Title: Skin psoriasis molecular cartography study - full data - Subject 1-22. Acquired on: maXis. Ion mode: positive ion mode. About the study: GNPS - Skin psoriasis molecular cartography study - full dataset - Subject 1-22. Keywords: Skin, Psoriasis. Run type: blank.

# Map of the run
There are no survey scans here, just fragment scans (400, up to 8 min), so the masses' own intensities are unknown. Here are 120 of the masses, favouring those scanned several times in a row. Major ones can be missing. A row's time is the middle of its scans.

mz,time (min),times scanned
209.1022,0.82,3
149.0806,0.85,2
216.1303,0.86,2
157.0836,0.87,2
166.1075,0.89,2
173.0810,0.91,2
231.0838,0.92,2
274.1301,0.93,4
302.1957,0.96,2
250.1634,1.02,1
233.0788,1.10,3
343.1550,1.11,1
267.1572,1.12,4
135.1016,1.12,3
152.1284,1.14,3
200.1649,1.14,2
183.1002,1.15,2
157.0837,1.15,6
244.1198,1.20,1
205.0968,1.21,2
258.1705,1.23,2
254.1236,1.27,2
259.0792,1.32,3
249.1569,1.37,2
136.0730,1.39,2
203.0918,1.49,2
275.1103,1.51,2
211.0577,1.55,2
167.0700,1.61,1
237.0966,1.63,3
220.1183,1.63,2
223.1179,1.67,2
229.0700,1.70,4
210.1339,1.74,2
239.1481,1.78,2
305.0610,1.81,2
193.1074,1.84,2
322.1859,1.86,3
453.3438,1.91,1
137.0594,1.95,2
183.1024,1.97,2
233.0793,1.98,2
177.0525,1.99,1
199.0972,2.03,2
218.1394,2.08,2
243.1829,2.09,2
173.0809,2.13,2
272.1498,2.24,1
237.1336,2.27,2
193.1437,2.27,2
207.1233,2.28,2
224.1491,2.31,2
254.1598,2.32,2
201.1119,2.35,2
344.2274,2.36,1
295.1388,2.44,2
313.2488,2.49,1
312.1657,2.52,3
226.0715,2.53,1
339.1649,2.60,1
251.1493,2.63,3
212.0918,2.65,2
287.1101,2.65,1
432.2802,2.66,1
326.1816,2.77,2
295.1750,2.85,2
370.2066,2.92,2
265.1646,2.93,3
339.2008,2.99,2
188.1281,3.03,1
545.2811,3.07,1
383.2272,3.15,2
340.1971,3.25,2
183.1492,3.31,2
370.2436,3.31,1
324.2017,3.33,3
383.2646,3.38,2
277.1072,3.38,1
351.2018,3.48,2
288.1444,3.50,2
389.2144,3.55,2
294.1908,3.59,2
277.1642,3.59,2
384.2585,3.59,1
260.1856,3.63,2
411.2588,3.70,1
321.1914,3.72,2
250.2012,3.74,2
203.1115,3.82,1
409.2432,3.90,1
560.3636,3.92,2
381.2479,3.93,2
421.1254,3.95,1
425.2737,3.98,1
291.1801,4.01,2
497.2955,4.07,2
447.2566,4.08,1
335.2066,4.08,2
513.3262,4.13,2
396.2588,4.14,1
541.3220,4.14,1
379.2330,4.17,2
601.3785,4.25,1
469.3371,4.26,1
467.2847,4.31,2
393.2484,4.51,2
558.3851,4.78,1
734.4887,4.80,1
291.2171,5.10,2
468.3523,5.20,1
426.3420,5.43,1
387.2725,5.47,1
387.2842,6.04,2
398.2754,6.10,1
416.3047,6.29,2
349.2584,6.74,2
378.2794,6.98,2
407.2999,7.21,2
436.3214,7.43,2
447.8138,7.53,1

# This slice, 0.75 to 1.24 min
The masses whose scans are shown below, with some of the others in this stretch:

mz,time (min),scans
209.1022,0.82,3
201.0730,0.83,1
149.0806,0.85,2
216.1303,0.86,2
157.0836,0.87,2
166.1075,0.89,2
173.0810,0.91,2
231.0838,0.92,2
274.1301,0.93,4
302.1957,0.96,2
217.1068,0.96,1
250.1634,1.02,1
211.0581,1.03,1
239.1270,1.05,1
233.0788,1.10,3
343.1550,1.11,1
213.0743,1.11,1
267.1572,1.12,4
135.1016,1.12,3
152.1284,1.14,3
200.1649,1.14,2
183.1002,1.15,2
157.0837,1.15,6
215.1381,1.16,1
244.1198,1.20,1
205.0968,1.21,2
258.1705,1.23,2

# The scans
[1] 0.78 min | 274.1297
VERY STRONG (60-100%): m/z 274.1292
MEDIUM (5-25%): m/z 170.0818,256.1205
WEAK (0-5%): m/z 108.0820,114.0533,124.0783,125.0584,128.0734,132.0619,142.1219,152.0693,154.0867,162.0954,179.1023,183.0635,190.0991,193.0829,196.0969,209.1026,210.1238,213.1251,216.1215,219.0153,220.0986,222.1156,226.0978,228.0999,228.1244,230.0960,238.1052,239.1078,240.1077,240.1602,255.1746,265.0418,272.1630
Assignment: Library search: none. No confident formula. Precursor loses H2O to 256.1205, CH2O2 to 228.1244, C6H10O4 to 128.0734. Low-mass fragments fit 154.0867 C8H12NO2+.

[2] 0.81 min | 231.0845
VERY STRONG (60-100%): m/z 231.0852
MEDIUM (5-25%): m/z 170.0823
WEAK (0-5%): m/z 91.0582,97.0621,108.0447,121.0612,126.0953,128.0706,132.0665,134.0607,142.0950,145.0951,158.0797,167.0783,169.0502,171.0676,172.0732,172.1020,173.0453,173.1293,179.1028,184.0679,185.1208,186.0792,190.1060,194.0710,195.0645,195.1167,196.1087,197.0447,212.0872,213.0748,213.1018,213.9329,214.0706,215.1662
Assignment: Tentative composition C8H16NaO6+. This ion alone may not settle the call.

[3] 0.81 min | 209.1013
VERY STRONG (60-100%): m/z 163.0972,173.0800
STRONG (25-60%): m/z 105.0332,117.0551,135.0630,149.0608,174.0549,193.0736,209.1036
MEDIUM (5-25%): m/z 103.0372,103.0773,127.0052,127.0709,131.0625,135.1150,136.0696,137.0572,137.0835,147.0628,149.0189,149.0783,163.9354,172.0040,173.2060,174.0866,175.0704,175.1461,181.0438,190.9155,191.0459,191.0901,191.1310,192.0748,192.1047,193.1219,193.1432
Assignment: Composition C8H17O6+; not identified further.

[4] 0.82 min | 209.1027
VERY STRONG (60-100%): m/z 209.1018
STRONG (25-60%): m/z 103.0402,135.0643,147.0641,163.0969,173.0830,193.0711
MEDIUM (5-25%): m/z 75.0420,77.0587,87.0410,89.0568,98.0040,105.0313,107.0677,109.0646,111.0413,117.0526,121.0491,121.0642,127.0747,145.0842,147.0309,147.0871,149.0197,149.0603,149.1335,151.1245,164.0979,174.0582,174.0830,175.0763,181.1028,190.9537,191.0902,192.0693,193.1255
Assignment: Tentative composition C8H17O6+. This scan alone may not settle the call.

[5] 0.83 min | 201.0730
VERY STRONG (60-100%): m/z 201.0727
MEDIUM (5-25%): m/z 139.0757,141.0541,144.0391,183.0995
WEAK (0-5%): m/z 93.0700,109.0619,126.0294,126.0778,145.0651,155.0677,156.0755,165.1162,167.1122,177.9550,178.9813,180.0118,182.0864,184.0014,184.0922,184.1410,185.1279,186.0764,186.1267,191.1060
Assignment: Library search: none. No confident formula. Precursor loses CH2O2 to 155.0677.

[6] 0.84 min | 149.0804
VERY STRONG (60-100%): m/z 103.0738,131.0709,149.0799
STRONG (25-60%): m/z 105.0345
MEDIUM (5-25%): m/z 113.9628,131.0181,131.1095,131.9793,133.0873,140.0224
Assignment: Composition C6H13O4+; not identified further. This scan alone may not settle the call.

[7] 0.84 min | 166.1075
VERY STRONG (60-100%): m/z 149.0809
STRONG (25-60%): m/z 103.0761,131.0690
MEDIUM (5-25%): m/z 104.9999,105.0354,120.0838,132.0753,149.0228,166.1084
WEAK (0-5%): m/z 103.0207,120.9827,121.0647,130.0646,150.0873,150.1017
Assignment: Likely formula C6H12O4 ([M+NH4]+, ion C6H16NO4+). Estimated probability 0.93.
Candidates for C6H12O4 [M+NH4]+, with the chance of each:
  Pantoic acid, CC(C)(CO)C(O)C(=O)O 0.18
  other 0.82
Annotated peaks:
  m/z 103.0761 C5H11O2+ (loss of CH5NO2)
  m/z 131.0690 C6H11O3+ (loss of H2O + NH3)
  m/z 149.0809 C6H13O4+ (loss of NH3)
  m/z 166.1084 C6H16NO4+ (precursor)

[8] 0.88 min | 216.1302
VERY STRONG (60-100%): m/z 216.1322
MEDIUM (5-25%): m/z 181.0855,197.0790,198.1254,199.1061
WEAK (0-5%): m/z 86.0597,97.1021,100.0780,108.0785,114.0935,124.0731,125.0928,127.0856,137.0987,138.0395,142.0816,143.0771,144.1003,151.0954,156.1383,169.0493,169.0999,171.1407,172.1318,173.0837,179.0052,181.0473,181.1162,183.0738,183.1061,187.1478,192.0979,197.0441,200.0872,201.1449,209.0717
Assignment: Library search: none. No confident formula.

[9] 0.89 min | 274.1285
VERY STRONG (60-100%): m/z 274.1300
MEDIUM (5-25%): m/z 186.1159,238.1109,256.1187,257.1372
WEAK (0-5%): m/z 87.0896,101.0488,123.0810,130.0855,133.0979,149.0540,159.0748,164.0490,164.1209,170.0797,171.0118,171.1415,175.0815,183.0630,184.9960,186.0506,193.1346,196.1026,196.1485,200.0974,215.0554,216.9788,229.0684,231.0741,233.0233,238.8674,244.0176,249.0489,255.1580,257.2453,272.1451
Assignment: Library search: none. No confident formula. Precursor loses H2O to 256.1187, C3H9N to 215.0554. Low-mass fragments fit 123.0810 C8H11O+.

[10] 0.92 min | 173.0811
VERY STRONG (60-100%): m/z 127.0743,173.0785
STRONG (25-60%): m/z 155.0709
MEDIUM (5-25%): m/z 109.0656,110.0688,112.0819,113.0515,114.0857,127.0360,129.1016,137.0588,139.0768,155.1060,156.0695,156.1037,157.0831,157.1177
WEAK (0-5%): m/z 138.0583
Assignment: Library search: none. Ranked ion formulas (unconfirmed): C8H13O4+, score 0.92. The first would be C8H12O4 as [M+H]+. Under C8H13O4+: peaks explained: 155.0709 C8H11O3+, 137.0588 C8H9O2+, 127.0743 C7H11O2+, 109.0656 C7H9O+. Precursor loses H2O to 155.0709, CH2O2 + H2O to 109.0656.

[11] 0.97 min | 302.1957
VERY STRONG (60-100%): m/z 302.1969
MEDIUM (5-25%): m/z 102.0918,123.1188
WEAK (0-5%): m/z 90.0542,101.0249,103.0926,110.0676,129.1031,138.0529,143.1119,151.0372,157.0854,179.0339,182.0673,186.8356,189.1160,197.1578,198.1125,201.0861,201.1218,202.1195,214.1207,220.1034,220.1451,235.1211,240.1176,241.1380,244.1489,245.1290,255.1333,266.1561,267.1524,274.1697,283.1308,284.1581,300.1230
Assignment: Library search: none. No confident formula. Low-mass fragments fit 129.1031 C6H13N2O+, 102.0918 C5H12NO+, 90.0542 C3H8NO2+.

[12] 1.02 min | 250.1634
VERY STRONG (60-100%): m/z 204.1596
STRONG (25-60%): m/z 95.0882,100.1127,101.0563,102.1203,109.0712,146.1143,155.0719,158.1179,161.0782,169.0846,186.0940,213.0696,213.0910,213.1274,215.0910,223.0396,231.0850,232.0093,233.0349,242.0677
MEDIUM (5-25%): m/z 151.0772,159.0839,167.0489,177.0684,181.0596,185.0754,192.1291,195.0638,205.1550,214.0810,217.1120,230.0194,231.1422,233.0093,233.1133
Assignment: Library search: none. No confident formula. Low-mass fragments fit 100.1127 C6H14N+.

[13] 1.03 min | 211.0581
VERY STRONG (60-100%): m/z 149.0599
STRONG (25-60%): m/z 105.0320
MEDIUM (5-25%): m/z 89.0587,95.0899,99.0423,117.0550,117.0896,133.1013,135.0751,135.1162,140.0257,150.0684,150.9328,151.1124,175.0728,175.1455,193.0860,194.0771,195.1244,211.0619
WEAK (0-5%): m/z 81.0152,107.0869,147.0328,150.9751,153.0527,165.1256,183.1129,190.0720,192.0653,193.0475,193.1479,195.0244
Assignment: Tentative composition C10H11O5+. The call may need more than this one scan. Estimated probability 0.59.
Annotated peaks:
  m/z 149.0599 C9H9O2+ (loss of CH2O3)
  m/z 150.0684 C9H10O2+•
  m/z 211.0619 C10H11O5+ (precursor)

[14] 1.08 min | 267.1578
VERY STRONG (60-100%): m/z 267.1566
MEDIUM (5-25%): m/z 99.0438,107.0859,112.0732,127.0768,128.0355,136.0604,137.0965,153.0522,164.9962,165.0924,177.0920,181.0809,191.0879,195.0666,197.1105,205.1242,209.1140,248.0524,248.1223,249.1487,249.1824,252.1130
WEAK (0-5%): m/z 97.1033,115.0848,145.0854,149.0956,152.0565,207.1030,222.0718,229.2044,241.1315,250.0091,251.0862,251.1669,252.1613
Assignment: Tentative composition C15H23O4+.

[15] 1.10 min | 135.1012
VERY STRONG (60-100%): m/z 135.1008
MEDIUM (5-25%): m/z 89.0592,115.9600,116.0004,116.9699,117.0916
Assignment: Likely formula C6H14O3 ([M+H]+, ion C6H15O3+).

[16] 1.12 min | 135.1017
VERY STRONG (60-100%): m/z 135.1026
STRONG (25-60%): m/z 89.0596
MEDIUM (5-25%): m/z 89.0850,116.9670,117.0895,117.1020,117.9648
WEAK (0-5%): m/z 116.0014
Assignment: Likely formula C6H14O3 ([M+H]+, ion C6H15O3+).

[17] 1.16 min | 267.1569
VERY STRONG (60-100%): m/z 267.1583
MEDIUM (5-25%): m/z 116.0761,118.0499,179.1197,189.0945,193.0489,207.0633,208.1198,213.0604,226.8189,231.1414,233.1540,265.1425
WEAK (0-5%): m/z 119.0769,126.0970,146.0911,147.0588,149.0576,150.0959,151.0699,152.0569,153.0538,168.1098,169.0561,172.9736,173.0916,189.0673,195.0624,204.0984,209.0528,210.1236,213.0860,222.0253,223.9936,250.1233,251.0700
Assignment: Tentative composition C15H23O4+. This scan alone may not settle the call.

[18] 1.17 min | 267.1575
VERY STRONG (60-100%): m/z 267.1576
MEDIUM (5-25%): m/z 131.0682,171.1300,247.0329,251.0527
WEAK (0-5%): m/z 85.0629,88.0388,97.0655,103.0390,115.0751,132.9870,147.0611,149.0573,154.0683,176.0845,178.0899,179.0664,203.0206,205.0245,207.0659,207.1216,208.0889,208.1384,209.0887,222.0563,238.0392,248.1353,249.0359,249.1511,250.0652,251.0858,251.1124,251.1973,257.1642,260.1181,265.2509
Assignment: Tentative composition C15H23O4+. This scan alone may not settle the call.

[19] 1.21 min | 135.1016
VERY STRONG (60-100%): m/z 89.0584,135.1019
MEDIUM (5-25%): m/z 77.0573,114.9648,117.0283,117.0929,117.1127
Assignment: Likely formula C6H14O3 ([M+H]+, ion C6H15O3+). Estimated probability 0.99. Class: Organooxygen compounds.
Candidates for C6H14O3 [M+H]+, with the chance of each:
  2-(2-Ethoxyethoxy)ethanol, CCOCCOCCO 0.39
  other 0.61
Annotated peaks:
  m/z 89.0584 C4H9O2+ (loss of C2H6O)
  m/z 135.1019 C6H15O3+ (precursor)

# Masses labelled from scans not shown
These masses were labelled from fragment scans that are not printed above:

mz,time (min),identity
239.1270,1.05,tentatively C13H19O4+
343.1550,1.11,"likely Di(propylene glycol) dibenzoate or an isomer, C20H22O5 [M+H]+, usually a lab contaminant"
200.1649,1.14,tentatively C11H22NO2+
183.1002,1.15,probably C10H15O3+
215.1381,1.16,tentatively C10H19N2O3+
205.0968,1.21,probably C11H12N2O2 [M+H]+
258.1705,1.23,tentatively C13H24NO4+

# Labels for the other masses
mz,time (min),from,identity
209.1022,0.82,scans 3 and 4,probably C8H17O6+
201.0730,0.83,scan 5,unknown
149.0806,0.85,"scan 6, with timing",probably [M+H]+ of the molecule that gives 166.1075 (C6H12O4)
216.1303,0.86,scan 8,unknown
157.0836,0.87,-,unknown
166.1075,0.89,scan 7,probably C6H12O4 [M+NH4]+
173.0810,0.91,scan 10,unknown
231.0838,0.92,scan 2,tentatively C8H16NaO6+
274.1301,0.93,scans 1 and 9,unknown
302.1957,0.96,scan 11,unknown
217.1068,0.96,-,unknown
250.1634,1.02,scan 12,unknown
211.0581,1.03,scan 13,tentatively C10H11O5+
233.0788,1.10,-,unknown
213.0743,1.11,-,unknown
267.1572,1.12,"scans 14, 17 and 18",tentatively C15H23O4+
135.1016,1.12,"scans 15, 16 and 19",probably C6H14O3 [M+H]+
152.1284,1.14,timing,probably [M+NH4]+ of the molecule that gives 135.1016 (C6H14O3)
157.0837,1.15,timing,probably [M+Na]+ of the molecule that gives 135.1016 (C6H14O3)
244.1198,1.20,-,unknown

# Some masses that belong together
- At 0.89 min, 2 masses probably come from one molecule, C6H12O4: 166.1075 [M+NH4]+ and 149.0806 [M+H]+.
- At 1.12 min, 3 masses probably come from one molecule, C6H14O3: 135.1016 [M+H]+, 157.0837 [M+Na]+ and 152.1284 [M+NH4]+.